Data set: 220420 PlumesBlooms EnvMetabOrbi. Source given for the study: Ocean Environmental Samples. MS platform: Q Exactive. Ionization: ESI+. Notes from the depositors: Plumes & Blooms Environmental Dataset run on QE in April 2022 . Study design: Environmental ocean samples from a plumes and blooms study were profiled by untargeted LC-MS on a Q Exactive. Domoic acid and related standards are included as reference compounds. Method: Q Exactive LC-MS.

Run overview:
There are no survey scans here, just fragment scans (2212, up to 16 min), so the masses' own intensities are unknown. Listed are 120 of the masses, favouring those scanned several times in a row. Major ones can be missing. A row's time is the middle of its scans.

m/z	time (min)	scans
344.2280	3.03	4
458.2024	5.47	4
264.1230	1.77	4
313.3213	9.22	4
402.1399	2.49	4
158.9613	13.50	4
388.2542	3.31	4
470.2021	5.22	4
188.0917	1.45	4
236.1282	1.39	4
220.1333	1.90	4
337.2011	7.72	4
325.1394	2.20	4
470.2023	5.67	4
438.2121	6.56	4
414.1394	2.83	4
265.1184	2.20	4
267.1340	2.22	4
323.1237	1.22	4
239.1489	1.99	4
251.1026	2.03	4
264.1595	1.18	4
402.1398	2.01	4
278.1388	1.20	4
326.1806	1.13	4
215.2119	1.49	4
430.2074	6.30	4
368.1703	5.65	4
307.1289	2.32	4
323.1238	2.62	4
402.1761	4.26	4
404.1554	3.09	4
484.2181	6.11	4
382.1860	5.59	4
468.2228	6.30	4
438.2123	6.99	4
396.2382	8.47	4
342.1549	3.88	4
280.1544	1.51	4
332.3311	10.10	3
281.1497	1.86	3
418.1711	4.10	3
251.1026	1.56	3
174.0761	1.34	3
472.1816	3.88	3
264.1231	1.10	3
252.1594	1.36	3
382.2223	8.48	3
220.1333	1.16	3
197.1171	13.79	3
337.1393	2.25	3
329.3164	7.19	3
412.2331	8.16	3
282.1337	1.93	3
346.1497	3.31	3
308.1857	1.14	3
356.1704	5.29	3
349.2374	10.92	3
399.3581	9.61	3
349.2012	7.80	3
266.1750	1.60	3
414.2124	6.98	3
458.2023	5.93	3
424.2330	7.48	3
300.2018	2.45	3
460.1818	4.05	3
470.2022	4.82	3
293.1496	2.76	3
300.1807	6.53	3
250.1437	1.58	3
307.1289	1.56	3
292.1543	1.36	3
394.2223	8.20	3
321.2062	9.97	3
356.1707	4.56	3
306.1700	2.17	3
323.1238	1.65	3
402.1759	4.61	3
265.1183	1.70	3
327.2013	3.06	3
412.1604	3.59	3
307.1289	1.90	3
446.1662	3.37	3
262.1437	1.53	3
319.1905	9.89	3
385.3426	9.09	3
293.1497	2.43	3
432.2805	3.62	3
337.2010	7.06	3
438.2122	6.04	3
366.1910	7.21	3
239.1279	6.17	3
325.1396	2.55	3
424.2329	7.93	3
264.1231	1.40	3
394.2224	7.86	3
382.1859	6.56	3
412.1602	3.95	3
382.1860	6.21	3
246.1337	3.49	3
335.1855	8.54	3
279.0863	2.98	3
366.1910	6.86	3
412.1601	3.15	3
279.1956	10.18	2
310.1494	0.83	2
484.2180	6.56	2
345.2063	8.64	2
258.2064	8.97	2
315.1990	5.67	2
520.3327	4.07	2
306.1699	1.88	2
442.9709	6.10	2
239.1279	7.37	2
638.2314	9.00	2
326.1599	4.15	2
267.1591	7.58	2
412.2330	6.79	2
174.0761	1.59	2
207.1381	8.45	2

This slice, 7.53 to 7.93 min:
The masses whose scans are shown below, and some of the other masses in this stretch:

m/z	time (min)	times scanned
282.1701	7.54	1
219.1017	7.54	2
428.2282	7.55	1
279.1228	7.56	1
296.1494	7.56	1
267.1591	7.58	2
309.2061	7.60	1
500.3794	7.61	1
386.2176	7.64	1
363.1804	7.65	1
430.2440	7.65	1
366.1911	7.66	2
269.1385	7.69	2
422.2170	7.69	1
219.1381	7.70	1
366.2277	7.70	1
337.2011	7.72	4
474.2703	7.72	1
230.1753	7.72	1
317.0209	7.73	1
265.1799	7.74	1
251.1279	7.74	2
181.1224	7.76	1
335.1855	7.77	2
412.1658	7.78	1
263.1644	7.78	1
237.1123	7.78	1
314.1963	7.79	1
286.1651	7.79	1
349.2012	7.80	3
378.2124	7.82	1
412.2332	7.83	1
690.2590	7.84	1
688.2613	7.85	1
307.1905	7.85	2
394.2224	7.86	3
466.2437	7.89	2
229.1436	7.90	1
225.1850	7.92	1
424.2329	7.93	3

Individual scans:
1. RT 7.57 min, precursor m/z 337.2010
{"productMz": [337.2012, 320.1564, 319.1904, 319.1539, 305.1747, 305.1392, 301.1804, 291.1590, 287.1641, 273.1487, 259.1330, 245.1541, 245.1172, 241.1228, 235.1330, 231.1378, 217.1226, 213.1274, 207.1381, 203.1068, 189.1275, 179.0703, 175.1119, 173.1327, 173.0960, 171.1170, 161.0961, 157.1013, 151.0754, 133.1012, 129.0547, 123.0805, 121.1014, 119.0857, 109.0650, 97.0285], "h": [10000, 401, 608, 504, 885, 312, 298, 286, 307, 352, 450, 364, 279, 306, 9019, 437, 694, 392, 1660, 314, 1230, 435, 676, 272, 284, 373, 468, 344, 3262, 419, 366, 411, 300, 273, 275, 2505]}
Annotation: The ion is C19H29O5+. (p = 1.00).
Peaks:
97.0285 = C5H5O2+
123.0805 = C8H11O+
129.0547 = C6H9O3+
133.1012 = C10H13+
151.0754 = C9H11O2+ (loss of C10H18O3)
161.0961 = C11H13O+ (loss of C8H16O4)
171.1170 = C13H15+ (loss of C6H14O5)
175.1119 = C12H15O+ (loss of C7H14O4)
179.0703 = C10H11O3+ (loss of C9H18O2)
189.1275 = C13H17O+ (loss of C6H12O4)
207.1381 = C13H19O2+ (loss of C6H10O3)
217.1226 = C14H17O2+ (loss of C5H12O3)
231.1378 = C15H19O2+ (loss of C4H10O3)
235.1330 = C14H19O3+ (loss of C5H10O2)
245.1541 = C16H21O2+ (loss of C3H8O3)
259.1330 = C16H19O3+
305.1747 = C18H25O4+ (loss of CH4O)
319.1904 = C19H27O4+ (loss of H2O)
337.2012 = C19H29O5+ precursor

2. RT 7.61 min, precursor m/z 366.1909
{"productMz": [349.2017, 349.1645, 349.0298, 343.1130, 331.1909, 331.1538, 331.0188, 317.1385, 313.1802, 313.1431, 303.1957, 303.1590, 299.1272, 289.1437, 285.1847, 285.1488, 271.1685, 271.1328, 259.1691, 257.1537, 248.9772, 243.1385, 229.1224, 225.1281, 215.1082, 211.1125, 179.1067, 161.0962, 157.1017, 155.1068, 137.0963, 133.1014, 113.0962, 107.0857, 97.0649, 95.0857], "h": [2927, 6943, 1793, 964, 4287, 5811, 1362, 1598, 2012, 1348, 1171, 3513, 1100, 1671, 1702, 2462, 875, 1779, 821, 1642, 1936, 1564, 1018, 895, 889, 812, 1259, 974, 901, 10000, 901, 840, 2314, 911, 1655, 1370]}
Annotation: C19H28NO6+; most likely C19H24O6 as [M+NH4]+. No structure assigned. (p = 0.89).
Peaks:
95.0857 = C7H11+
97.0649 = C6H9O+
107.0857 = C8H11+
113.0962 = C7H13O+
133.1014 = C10H13+
137.0963 = C9H13O+
155.1068 = C9H15O2+
157.1017 = C12H13+
161.0962 = C11H13O+
179.1067 = C11H15O2+ (loss of C8H13NO4)
225.1281 = C16H17O+
229.1224 = C15H17O2+ (loss of C4H11NO4)
243.1385 = C16H19O2+ (loss of C3H9NO4)
257.1537 = C17H21O2+ (loss of C2H7NO4)
259.1691 = C17H23O2+ (loss of C2H5NO4)
271.1328 = C17H19O3+
271.1685 = C18H23O2+ (loss of CH5NO4)
285.1488 = C18H21O3+
289.1437 = C17H21O4+ (loss of C2H7NO2)
299.1272 = C18H19O4+
303.1590 = C18H23O4+ (loss of CH5NO2)
313.1431 = C19H21O4+ (loss of 2 H2O + NH3)
317.1385 = C18H21O5+
331.1538 = C19H23O5+ (loss of H2O + NH3)
349.1645 = C19H25O6+ (loss of NH3)

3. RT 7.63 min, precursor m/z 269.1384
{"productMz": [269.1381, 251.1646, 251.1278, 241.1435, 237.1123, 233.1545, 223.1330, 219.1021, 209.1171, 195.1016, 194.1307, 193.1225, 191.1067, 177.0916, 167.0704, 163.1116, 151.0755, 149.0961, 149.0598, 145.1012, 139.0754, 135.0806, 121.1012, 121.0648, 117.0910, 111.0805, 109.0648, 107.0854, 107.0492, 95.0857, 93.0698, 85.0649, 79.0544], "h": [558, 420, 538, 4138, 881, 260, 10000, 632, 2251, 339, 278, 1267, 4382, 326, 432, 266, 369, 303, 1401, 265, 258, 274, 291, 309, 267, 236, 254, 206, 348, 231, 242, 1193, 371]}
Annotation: The ion is C14H21O5+. (p = 1.00).
Peaks:
85.0649 = C5H9O+ (loss of C9H12O4)
149.0598 = C9H9O2+ (loss of C5H12O3)
167.0704 = C9H11O3+ (loss of C5H10O2)
191.1067 = C12H15O2+ (loss of C2H6O3)
193.1225 = C12H17O2+ (loss of C2H4O3)
209.1171 = C12H17O3+ (loss of C2H4O2)
219.1021 = C13H15O3+
223.1330 = C13H19O3+ (loss of CH2O2)
237.1123 = C13H17O4+ (loss of CH4O)
241.1435 = C13H21O4+ (loss of CO)
251.1278 = C14H19O4+ (loss of H2O)
269.1381 = C14H21O5+ precursor

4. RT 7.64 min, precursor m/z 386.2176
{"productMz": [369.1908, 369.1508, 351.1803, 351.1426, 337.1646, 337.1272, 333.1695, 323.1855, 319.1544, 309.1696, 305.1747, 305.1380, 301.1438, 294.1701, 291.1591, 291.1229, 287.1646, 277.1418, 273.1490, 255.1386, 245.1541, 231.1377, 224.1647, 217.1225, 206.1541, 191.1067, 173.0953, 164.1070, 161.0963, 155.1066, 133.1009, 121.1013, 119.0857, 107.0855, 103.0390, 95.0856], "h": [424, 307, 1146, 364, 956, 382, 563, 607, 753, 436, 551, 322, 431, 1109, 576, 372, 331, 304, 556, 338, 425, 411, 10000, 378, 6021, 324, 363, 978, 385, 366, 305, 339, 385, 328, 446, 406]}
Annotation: The ion is C19H32NO7+. (p = 0.99).
Peaks:
95.0856 = C7H11+
103.0390 = C4H7O3+
164.1070 = C10H14NO+
206.1541 = C13H20NO+ (loss of C6H12O6)
224.1647 = C13H22NO2+ (loss of C6H10O5)
245.1541 = C16H21O2+
273.1490 = C17H21O3+
291.1591 = C17H23O4+
294.1701 = C16H24NO4+ (loss of C3H8O3)
301.1438 = C18H21O4+
305.1747 = C18H25O4+
309.1696 = C17H25O5+ (loss of C2H7NO2)
319.1544 = C18H23O5+
323.1855 = C18H27O5+ (loss of CH5NO2)
333.1695 = C19H25O5+ (loss of 2 H2O + NH3)
337.1646 = C18H25O6+
351.1803 = C19H27O6+ (loss of H2O + NH3)
369.1908 = C19H29O7+ (loss of NH3)

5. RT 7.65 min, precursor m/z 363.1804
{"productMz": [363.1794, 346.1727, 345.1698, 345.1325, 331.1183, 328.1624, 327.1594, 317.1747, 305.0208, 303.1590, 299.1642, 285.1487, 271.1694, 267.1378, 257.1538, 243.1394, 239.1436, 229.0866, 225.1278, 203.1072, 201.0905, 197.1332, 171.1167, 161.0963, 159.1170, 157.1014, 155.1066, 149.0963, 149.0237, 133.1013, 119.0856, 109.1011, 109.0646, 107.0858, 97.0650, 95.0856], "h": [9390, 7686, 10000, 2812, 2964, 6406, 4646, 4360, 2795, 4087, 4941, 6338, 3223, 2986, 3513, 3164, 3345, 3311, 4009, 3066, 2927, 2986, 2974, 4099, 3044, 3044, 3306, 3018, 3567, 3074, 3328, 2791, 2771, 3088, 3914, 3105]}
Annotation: C20H27O6+; most likely C20H26O6 as [M+H]+. No structure assigned. (p = 0.91).
Peaks:
95.0856 = C7H11+
97.0650 = C6H9O+
107.0858 = C8H11+
109.0646 = C7H9O+
109.1011 = C8H13+
119.0856 = C9H11+
133.1013 = C10H13+
149.0237 = C8H5O3+
149.0963 = C10H13O+
155.1066 = C9H15O2+
157.1014 = C12H13+
159.1170 = C12H15+
161.0963 = C11H13O+
171.1167 = C13H15+ (loss of C7H12O6)
197.1332 = C15H17+ (loss of C5H10O6)
201.0905 = C13H13O2+ (loss of C7H14O4)
203.1072 = C13H15O2+ (loss of C7H12O4)
225.1278 = C16H17O+ (loss of C4H10O5)
229.0866 = C14H13O3+ (loss of C6H14O3)
239.1436 = C17H19O+ (loss of C3H8O5)
257.1538 = C17H21O2+ (loss of C3H6O4)
267.1378 = C18H19O2+
271.1694 = C18H23O2+ (loss of C2H4O4)
285.1487 = C18H21O3+ (loss of C2H6O3)
299.1642 = C19H23O3+ (loss of CH2O2 + H2O)
303.1590 = C18H23O4+ (loss of C2H4O2)
317.1747 = C19H25O4+ (loss of CH2O2)
327.1594 = C20H23O4+ (loss of 2 H2O)
345.1698 = C20H25O5+ (loss of H2O)
363.1794 = C20H27O6+ precursor

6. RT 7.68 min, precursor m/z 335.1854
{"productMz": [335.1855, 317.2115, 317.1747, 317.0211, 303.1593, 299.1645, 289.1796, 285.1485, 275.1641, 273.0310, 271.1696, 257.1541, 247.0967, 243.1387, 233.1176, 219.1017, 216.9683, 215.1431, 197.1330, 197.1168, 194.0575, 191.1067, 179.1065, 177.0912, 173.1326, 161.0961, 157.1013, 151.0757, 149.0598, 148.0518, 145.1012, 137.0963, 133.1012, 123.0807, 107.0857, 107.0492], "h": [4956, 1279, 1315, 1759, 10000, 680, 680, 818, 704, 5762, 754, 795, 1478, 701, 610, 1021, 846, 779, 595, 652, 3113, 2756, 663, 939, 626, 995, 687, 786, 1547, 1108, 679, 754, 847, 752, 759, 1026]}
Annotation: The ion is C19H27O5+. (p = 0.98).
Peaks:
107.0492 = C7H7O+
107.0857 = C8H11+
123.0807 = C8H11O+
133.1012 = C10H13+
137.0963 = C9H13O+ (loss of C10H14O4)
145.1012 = C11H13+ (loss of C8H14O5)
148.0518 = C9H8O2+•
149.0598 = C9H9O2+ (loss of C10H18O3)
151.0757 = C9H11O2+ (loss of C10H16O3)
157.1013 = C12H13+ (loss of C7H14O5)
161.0961 = C11H13O+ (loss of C8H14O4)
173.1326 = C13H17+ (loss of C6H10O5)
177.0912 = C11H13O2+ (loss of C8H14O3)
179.1065 = C11H15O2+ (loss of C8H12O3)
191.1067 = C12H15O2+ (loss of C7H12O3)
194.0575 = C10H10O4+•
197.1168 = C11H17O3+ (loss of C8H10O2)
197.1330 = C15H17+ (loss of C4H10O5)
215.1431 = C15H19O+ (loss of C4H8O4)
219.1017 = C13H15O3+ (loss of C6H12O2)
233.1176 = C14H17O3+ (loss of C5H10O2)
243.1387 = C16H19O2+ (loss of C3H8O3)
247.0967 = C14H15O4+ (loss of C5H12O)
257.1541 = C17H21O2+ (loss of C2H6O3)
271.1696 = C18H23O2+ (loss of CH2O2 + H2O)
275.1641 = C17H23O3+ (loss of C2H4O2)
285.1485 = C18H21O3+
289.1796 = C18H25O3+ (loss of CH2O2)
299.1645 = C19H23O3+ (loss of 2 H2O)
303.1593 = C18H23O4+ (loss of CH4O)
317.1747 = C19H25O4+ (loss of H2O)
335.1855 = C19H27O5+ precursor

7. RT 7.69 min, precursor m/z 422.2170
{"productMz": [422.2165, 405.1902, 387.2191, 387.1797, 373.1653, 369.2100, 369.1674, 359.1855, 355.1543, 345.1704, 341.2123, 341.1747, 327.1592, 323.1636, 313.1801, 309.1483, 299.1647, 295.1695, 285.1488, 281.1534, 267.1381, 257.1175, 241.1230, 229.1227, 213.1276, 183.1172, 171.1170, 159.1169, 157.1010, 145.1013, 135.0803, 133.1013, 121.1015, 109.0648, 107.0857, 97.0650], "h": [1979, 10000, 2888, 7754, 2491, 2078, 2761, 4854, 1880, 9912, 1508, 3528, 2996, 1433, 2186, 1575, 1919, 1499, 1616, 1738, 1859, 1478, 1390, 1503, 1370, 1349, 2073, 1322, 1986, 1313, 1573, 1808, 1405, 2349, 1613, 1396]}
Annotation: C22H32NO7+; most likely C22H28O7 as [M+NH4]+. No structure assigned. (p = 0.93).
Peaks:
97.0650 = C6H9O+
107.0857 = C8H11+
109.0648 = C7H9O+
121.1015 = C9H13+
133.1013 = C10H13+
135.0803 = C9H11O+
145.1013 = C11H13+
157.1010 = C12H13+
159.1169 = C12H15+
171.1170 = C13H15+
183.1172 = C14H15+
213.1276 = C15H17O+
229.1227 = C15H17O2+ (loss of C7H15NO5)
241.1230 = C16H17O2+ (loss of C6H15NO5)
257.1175 = C16H17O3+ (loss of C6H15NO4)
281.1534 = C19H21O2+
285.1488 = C18H21O3+ (loss of C4H11NO4)
295.1695 = C20H23O2+
299.1647 = C19H23O3+ (loss of C3H9NO4)
309.1483 = C20H21O3+
313.1801 = C20H25O3+ (loss of C2H7NO4)
323.1636 = C21H23O3+
327.1592 = C20H23O4+
341.1747 = C21H25O4+
345.1704 = C20H25O5+ (loss of C2H7NO2)
355.1543 = C21H23O5+
359.1855 = C21H27O5+ (loss of CH5NO2)
373.1653 = C21H25O6+
387.1797 = C22H27O6+ (loss of H2O + NH3)
405.1902 = C22H29O7+ (loss of NH3)
422.2165 = C22H32NO7+ precursor

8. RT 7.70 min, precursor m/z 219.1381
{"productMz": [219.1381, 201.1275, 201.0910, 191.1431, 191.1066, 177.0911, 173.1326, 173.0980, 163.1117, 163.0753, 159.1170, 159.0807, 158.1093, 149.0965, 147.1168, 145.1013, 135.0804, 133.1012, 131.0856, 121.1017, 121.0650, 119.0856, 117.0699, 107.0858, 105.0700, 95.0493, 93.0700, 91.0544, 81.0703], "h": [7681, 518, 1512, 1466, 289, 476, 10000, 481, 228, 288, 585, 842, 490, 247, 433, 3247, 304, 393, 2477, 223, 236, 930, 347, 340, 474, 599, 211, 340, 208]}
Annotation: The ion is C14H19O2+. (p = 1.00).
Peaks:
95.0493 = C6H7O+ (loss of C8H12O)
105.0700 = C8H9+ (loss of C6H10O2)
119.0856 = C9H11+ (loss of C5H8O2)
131.0856 = C10H11+ (loss of C4H8O2)
145.1013 = C11H13+ (loss of C3H6O2)
147.1168 = C11H15+ (loss of C3H4O2)
159.0807 = C11H11O+ (loss of C3H8O)
159.1170 = C12H15+ (loss of C2H4O2)
173.1326 = C13H17+ (loss of CH2O2)
177.0911 = C11H13O2+ (loss of C3H6)
191.1431 = C13H19O+ (loss of CO)
201.1275 = C14H17O+ (loss of H2O)
219.1381 = C14H19O2+ precursor

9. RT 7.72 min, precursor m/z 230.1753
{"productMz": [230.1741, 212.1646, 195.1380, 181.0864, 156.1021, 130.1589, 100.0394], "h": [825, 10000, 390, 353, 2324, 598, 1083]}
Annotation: C12H24NO3+; most likely C12H23NO3 as [M+H]+. No structure assigned. (p = 0.99). Class: Fatty Acyls.
Structure candidates for C12H23NO3 [M+H]+, most likely first:
4-(dibutylamino)-4-oxobutanoic acid, CCCCN(CCCC)C(=O)CCC(=O)O: 0.32
4-(octylamino)-4-oxobutanoic acid, CCCCCCCCNC(=O)CCC(=O)O: 0.04
4-[bis(2-methylpropyl)amino]-4-oxobutanoic acid, CC(C)CN(CC(C)C)C(=O)CCC(=O)O: 0.04
none of these: 0.60
Peaks:
100.0394 = C4H6NO2+ (loss of C8H18O)
130.1589 = C8H20N+ (loss of C4H4O3)
156.1021 = C8H14NO2+ (loss of C4H10O)
212.1646 = C12H22NO2+ (loss of H2O)
230.1741 = C12H24NO3+ precursor

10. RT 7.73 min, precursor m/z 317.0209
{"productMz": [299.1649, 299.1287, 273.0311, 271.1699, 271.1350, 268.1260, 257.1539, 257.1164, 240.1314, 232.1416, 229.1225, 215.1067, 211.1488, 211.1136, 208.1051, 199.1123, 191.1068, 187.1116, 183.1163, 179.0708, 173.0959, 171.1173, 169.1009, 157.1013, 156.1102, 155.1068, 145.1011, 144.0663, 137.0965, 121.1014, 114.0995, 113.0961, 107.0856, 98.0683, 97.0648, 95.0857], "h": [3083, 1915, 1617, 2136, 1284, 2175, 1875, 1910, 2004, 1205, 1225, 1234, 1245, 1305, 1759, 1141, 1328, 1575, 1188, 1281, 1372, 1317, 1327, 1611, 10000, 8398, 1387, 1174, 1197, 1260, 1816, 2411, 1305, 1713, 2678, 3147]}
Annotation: Precursor loses CO2 to 273.0311. Low-mass fragments fit 113.0961 C7H13O+, 107.0856 C8H11+, 97.0648 C6H9O+, 95.0857 C7H11+.

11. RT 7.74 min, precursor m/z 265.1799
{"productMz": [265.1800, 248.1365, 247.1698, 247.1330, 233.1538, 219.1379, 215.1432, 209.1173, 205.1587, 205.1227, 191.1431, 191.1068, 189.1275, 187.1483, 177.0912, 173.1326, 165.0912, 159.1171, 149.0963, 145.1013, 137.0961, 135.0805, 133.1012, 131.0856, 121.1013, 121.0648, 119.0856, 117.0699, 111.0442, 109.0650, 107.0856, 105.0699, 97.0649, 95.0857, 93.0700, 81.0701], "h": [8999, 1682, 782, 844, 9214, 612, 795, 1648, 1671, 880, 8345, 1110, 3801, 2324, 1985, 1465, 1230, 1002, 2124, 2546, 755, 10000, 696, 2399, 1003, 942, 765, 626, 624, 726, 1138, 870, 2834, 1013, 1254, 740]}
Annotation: C16H25O3+; most likely C16H24O3 as [M+H]+. No structure assigned. (p = 0.74).
Peaks:
81.0701 = C6H9+ (loss of C10H16O3)
93.0700 = C7H9+ (loss of C9H16O3)
95.0857 = C7H11+ (loss of C9H14O3)
97.0649 = C6H9O+ (loss of C10H16O2)
105.0699 = C8H9+ (loss of C8H16O3)
107.0856 = C8H11+ (loss of C8H14O3)
109.0650 = C7H9O+ (loss of C9H16O2)
111.0442 = C6H7O2+ (loss of C10H18O)
117.0699 = C9H9+ (loss of C7H16O3)
119.0856 = C9H11+ (loss of C7H14O3)
121.0648 = C8H9O+ (loss of C8H16O2)
121.1013 = C9H13+ (loss of C7H12O3)
131.0856 = C10H11+ (loss of C6H14O3)
133.1012 = C10H13+ (loss of C6H12O3)
135.0805 = C9H11O+ (loss of C7H14O2)
137.0961 = C9H13O+ (loss of C7H12O2)
145.1013 = C11H13+ (loss of C5H12O3)
149.0963 = C10H13O+ (loss of C6H12O2)
159.1171 = C12H15+ (loss of C4H10O3)
165.0912 = C10H13O2+ (loss of C6H12O)
173.1326 = C13H17+ (loss of C3H8O3)
177.0912 = C11H13O2+ (loss of C5H12O)
187.1483 = C14H19+ (loss of C2H6O3)
189.1275 = C13H17O+ (loss of C3H8O2)
191.1068 = C12H15O2+ (loss of C4H10O)
191.1431 = C13H19O+ (loss of C3H6O2)
205.1227 = C13H17O2+ (loss of C3H8O)
205.1587 = C14H21O+ (loss of C2H4O2)
209.1173 = C12H17O3+ (loss of C4H8)
215.1432 = C15H19O+
219.1379 = C14H19O2+ (loss of C2H6O)
233.1538 = C15H21O2+ (loss of CH4O)
247.1698 = C16H23O2+ (loss of H2O)
265.1800 = C16H25O3+ precursor

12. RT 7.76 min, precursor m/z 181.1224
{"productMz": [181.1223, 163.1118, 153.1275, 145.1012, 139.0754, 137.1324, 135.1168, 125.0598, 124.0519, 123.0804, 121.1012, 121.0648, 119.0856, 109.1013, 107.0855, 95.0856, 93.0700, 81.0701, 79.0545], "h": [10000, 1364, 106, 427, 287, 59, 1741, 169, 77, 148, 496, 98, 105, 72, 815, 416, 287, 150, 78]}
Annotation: C11H16O2, seen as [M+H]+. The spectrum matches Dihydroactinidiolide, CC1(C)CCCC2(C)OC(=O)C=C12 (MSI level 2). Compound class: Benzofurans.
Peaks:
81.0701 = C6H9+ (loss of C5H8O2)
93.0700 = C7H9+ (loss of C4H8O2)
95.0856 = C7H11+ (loss of C4H6O2)
107.0855 = C8H11+ (loss of C3H6O2)
109.1013 = C8H13+ (loss of C3H4O2)
119.0856 = C9H11+ (loss of C2H6O2)
121.1012 = C9H13+ (loss of C2H4O2)
123.0804 = C8H11O+ (loss of C3H6O)
125.0598 = C7H9O2+ (loss of C4H8)
135.1168 = C10H15+ (loss of CH2O2)
137.1324 = C10H17+ (loss of CO2)
139.0754 = C8H11O2+ (loss of C3H6)
145.1012 = C11H13+ (loss of 2 H2O)
153.1275 = C10H17O+ (loss of CO)
163.1118 = C11H15O+ (loss of H2O)
181.1223 = C11H17O2+ precursor

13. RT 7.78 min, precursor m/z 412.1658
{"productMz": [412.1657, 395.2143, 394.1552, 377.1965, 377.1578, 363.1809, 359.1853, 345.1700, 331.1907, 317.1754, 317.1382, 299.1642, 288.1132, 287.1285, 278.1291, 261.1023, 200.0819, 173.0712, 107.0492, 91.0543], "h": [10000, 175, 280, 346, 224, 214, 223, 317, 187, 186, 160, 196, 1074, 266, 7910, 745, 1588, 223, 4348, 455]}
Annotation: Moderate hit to Coelenteramide, c1ccc(Cc2nc(-c3ccc(O)cc3)cnc2N=C(O)Cc2ccc(O)cc2)cc1; C25H21N3O3 as [M+H]+. The formula is firmer than the structure. (Benzene and substituted derivatives).
Peaks:
91.0543 = C7H7+
107.0492 = C7H7O+
200.0819 = C11H10N3O+
261.1023 = C17H13N2O+ (loss of C8H9NO2)
278.1291 = C17H16N3O+ (loss of C8H6O2)
288.1132 = C18H14N3O+ (loss of C7H8O2)
394.1552 = C25H20N3O2+ (loss of H2O)
412.1657 = C25H22N3O3+ precursor

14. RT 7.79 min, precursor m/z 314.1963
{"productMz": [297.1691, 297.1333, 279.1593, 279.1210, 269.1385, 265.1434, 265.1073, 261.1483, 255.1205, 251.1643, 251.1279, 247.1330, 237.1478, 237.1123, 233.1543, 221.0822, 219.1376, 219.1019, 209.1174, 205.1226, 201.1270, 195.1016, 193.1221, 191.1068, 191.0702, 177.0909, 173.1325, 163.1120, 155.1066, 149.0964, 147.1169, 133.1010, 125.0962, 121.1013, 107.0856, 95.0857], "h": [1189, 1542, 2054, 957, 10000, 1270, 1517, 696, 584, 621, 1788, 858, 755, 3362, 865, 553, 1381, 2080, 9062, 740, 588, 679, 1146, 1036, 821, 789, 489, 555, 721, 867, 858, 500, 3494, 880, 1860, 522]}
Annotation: The ion is C16H28NO5+. (p = 1.00).
Peaks:
95.0857 = C7H11+
107.0856 = C8H11+
121.1013 = C9H13+ (loss of C7H15NO5)
125.0962 = C8H13O+ (loss of C8H15NO4)
133.1010 = C10H13+ (loss of C6H15NO5)
147.1169 = C11H15+ (loss of C5H13NO5)
149.0964 = C10H13O+ (loss of C6H15NO4)
155.1066 = C9H15O2+ (loss of C7H13NO3)
163.1120 = C11H15O+ (loss of C5H13NO4)
173.1325 = C13H17+
193.1221 = C12H17O2+ (loss of C4H11NO3)
195.1016 = C11H15O3+ (loss of C5H13NO2)
201.1270 = C14H17O+
205.1226 = C13H17O2+
209.1174 = C12H17O3+ (loss of C4H11NO2)
219.1019 = C13H15O3+
219.1376 = C14H19O2+
233.1543 = C15H21O2+
237.1123 = C13H17O4+
237.1478 = C14H21O3+ (loss of C2H7NO2)
247.1330 = C15H19O3+
251.1279 = C14H19O4+
251.1643 = C15H23O3+ (loss of CH5NO2)
261.1483 = C16H21O3+ (loss of 2 H2O + NH3)
265.1434 = C15H21O4+
269.1385 = C14H21O5+ (loss of C2H7N)
279.1593 = C16H23O4+ (loss of H2O + NH3)
297.1691 = C16H25O5+ (loss of NH3)

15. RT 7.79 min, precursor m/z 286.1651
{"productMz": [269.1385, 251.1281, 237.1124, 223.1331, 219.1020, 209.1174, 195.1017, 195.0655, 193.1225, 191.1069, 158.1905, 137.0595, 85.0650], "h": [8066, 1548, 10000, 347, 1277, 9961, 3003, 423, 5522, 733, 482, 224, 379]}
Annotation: C14H24NO5+; most likely C14H20O5 as [M+NH4]+. No structure assigned. (p = 0.99).
Peaks:
191.1069 = C12H15O2+
193.1225 = C12H17O2+ (loss of C2H7NO3)
195.1017 = C11H15O3+ (loss of C3H9NO2)
209.1174 = C12H17O3+ (loss of C2H7NO2)
219.1020 = C13H15O3+
237.1124 = C13H17O4+
251.1281 = C14H19O4+ (loss of H2O + NH3)
269.1385 = C14H21O5+ (loss of NH3)

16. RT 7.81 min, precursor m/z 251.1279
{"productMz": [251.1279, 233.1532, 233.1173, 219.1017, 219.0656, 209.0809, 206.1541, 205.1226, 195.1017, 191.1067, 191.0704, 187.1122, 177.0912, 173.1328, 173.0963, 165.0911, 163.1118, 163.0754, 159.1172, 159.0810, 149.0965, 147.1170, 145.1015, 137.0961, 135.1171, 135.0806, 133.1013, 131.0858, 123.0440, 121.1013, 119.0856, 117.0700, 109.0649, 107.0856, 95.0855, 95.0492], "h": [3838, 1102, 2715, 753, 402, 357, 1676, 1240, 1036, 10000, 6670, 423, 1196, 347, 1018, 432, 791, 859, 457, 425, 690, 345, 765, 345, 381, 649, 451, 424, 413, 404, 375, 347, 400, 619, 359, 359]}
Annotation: Elutes with scan 15, and the two masses fit one molecule, C14H20O5, as [M+NH4]+ there and [M+H-H2O]+ here. That would make the ion C14H19O4+.
Peaks:
107.0856 = C8H11+ (loss of C6H8O4)
121.1013 = C9H13+ (loss of C5H6O4)
123.0440 = C7H7O2+ (loss of C7H12O2)
131.0858 = C10H11+ (loss of C4H8O4)
133.1013 = C10H13+ (loss of C4H6O4)
135.0806 = C9H11O+ (loss of C5H8O3)
145.1015 = C11H13+ (loss of C3H6O4)
149.0965 = C10H13O+ (loss of C4H6O3)
159.0810 = C11H11O+ (loss of C3H8O3)
159.1172 = C12H15+ (loss of C2H4O4)
163.0754 = C10H11O2+ (loss of C4H8O2)
163.1118 = C11H15O+ (loss of C3H4O3)
165.0911 = C10H13O2+ (loss of C4H6O2)
173.0963 = C12H13O+ (loss of C2H6O3)
177.0912 = C11H13O2+ (loss of C3H6O2)
187.1122 = C13H15O+ (loss of CH2O2 + H2O)
191.0704 = C11H11O3+ (loss of C3H8O)
191.1067 = C12H15O2+ (loss of C2H4O2)
195.1017 = C11H15O3+ (loss of C3H4O)
205.1226 = C13H17O2+ (loss of CH2O2)
219.1017 = C13H15O3+ (loss of CH4O)
233.1173 = C14H17O3+ (loss of H2O)
251.1279 = C14H19O4+ precursor

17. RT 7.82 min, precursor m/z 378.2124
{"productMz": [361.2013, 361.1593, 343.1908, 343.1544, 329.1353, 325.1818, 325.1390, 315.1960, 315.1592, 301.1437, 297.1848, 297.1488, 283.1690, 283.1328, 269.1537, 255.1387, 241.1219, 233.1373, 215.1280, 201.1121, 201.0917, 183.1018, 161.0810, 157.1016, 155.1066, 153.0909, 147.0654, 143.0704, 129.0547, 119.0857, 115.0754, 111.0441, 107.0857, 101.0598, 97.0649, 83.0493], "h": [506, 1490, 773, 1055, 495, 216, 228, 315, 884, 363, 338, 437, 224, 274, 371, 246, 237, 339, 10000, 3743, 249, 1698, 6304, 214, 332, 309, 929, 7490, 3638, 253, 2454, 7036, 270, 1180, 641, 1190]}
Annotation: C17H32NO8+; most likely C17H28O8 as [M+NH4]+. No structure assigned. (p = 0.98). Class: Carboxylic acids and derivatives.
Structure candidates for C17H28O8 [M+NH4]+, most likely first:
COC(=O)CCCCC(=O)OCCCCOC(=O)CCCCC(=O)O (in silico): 0.07
O=C(O)CCCCCC(=O)OCCCCOC(=O)CCCCC(=O)O (in silico): 0.04
none of these: 0.89
Peaks:
83.0493 = C5H7O+
97.0649 = C6H9O+
101.0598 = C5H9O2+
111.0441 = C6H7O2+
115.0754 = C6H11O2+
129.0547 = C6H9O3+
143.0704 = C7H11O3+
147.0654 = C6H11O4+
161.0810 = C7H13O4+
183.1018 = C10H15O3+ (loss of C7H17NO5)
201.1121 = C10H17O4+ (loss of C7H15NO4)
215.1280 = C11H19O4+ (loss of C6H13NO4)

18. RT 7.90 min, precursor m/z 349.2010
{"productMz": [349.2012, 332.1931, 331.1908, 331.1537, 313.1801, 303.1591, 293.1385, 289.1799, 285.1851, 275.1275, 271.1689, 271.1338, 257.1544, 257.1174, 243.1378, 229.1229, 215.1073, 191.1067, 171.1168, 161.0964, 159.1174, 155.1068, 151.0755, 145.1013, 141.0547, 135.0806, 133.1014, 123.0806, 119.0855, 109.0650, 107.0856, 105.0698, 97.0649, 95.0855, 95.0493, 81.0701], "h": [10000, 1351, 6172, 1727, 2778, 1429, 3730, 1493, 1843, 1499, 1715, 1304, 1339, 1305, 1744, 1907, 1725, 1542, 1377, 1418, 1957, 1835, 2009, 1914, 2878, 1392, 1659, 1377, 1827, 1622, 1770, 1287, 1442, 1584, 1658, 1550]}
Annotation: The ion is C20H29O5+. (p = 1.00).
Peaks:
81.0701 = C6H9+
95.0493 = C6H7O+
95.0855 = C7H11+
97.0649 = C6H9O+
105.0698 = C8H9+
107.0856 = C8H11+
109.0650 = C7H9O+
119.0855 = C9H11+
123.0806 = C8H11O+
133.1014 = C10H13+
135.0806 = C9H11O+
141.0547 = C7H9O3+
145.1013 = C11H13+
151.0755 = C9H11O2+ (loss of C11H18O3)
155.1068 = C9H15O2+ (loss of C11H14O3)
159.1174 = C12H15+ (loss of C8H14O5)
161.0964 = C11H13O+ (loss of C9H16O4)
171.1168 = C13H15+ (loss of C7H14O5)
191.1067 = C12H15O2+ (loss of C8H14O3)
215.1073 = C14H15O2+ (loss of C6H14O3)
229.1229 = C15H17O2+ (loss of C5H12O3)
243.1378 = C16H19O2+ (loss of C4H10O3)
257.1544 = C17H21O2+ (loss of C3H8O3)
271.1338 = C17H19O3+
271.1689 = C18H23O2+ (loss of C2H6O3)
275.1275 = C16H19O4+ (loss of C4H10O)
285.1851 = C19H25O2+ (loss of CH2O2 + H2O)
289.1799 = C18H25O3+ (loss of C2H4O2)
293.1385 = C16H21O5+ (loss of C4H8)
303.1591 = C18H23O4+ (loss of C2H6O)
313.1801 = C20H25O3+ (loss of 2 H2O)
331.1908 = C20H27O4+ (loss of H2O)
349.2012 = C20H29O5+ precursor

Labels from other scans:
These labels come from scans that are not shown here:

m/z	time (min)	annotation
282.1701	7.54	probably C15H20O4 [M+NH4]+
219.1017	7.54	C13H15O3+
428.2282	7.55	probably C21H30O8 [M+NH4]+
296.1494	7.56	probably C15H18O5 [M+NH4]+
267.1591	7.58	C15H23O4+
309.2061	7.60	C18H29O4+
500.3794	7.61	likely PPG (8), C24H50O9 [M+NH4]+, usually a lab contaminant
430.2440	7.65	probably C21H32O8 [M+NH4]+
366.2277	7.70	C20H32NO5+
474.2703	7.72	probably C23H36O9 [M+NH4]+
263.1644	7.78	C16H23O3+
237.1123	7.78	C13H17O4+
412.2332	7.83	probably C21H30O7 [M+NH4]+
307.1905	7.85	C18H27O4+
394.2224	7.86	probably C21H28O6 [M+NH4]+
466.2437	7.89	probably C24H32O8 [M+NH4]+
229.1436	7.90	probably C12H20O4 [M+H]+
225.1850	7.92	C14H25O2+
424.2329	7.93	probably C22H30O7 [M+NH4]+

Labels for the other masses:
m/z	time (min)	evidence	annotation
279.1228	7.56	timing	probably [M+H]+ of the molecule that gives 296.1494 (C15H18O5)
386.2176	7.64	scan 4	C19H32NO7+
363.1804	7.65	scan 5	probably C20H26O6 [M+H]+
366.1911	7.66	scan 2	probably C19H24O6 [M+NH4]+
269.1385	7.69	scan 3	C14H21O5+
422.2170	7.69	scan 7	probably C22H28O7 [M+NH4]+
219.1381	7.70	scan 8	C14H19O2+
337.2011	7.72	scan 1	C19H29O5+
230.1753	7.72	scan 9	probably C12H23NO3 [M+H]+
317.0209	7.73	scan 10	no label
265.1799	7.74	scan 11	probably C16H24O3 [M+H]+
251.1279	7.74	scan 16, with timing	probably [M+H-H2O]+ of the molecule that gives 286.1651 (C14H20O5)
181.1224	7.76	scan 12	putatively Dihydroactinidiolide, C11H16O2 [M+H]+
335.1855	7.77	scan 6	C19H27O5+
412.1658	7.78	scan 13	tentatively Coelenteramide or an isomer, C25H21N3O3 [M+H]+
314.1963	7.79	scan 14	C16H28NO5+
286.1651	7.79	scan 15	probably C14H20O5 [M+NH4]+
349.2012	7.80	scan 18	C20H29O5+
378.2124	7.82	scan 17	probably C17H28O8 [M+NH4]+
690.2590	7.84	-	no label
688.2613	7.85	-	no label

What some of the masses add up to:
- At 7.56 min, 2 masses probably come from one molecule, C15H18O5: 296.1494 [M+NH4]+ and 279.1228 [M+H]+.
- At 7.79 min, 2 masses probably come from one molecule, C14H20O5: 286.1651 [M+NH4]+ and 251.1279 [M+H-H2O]+.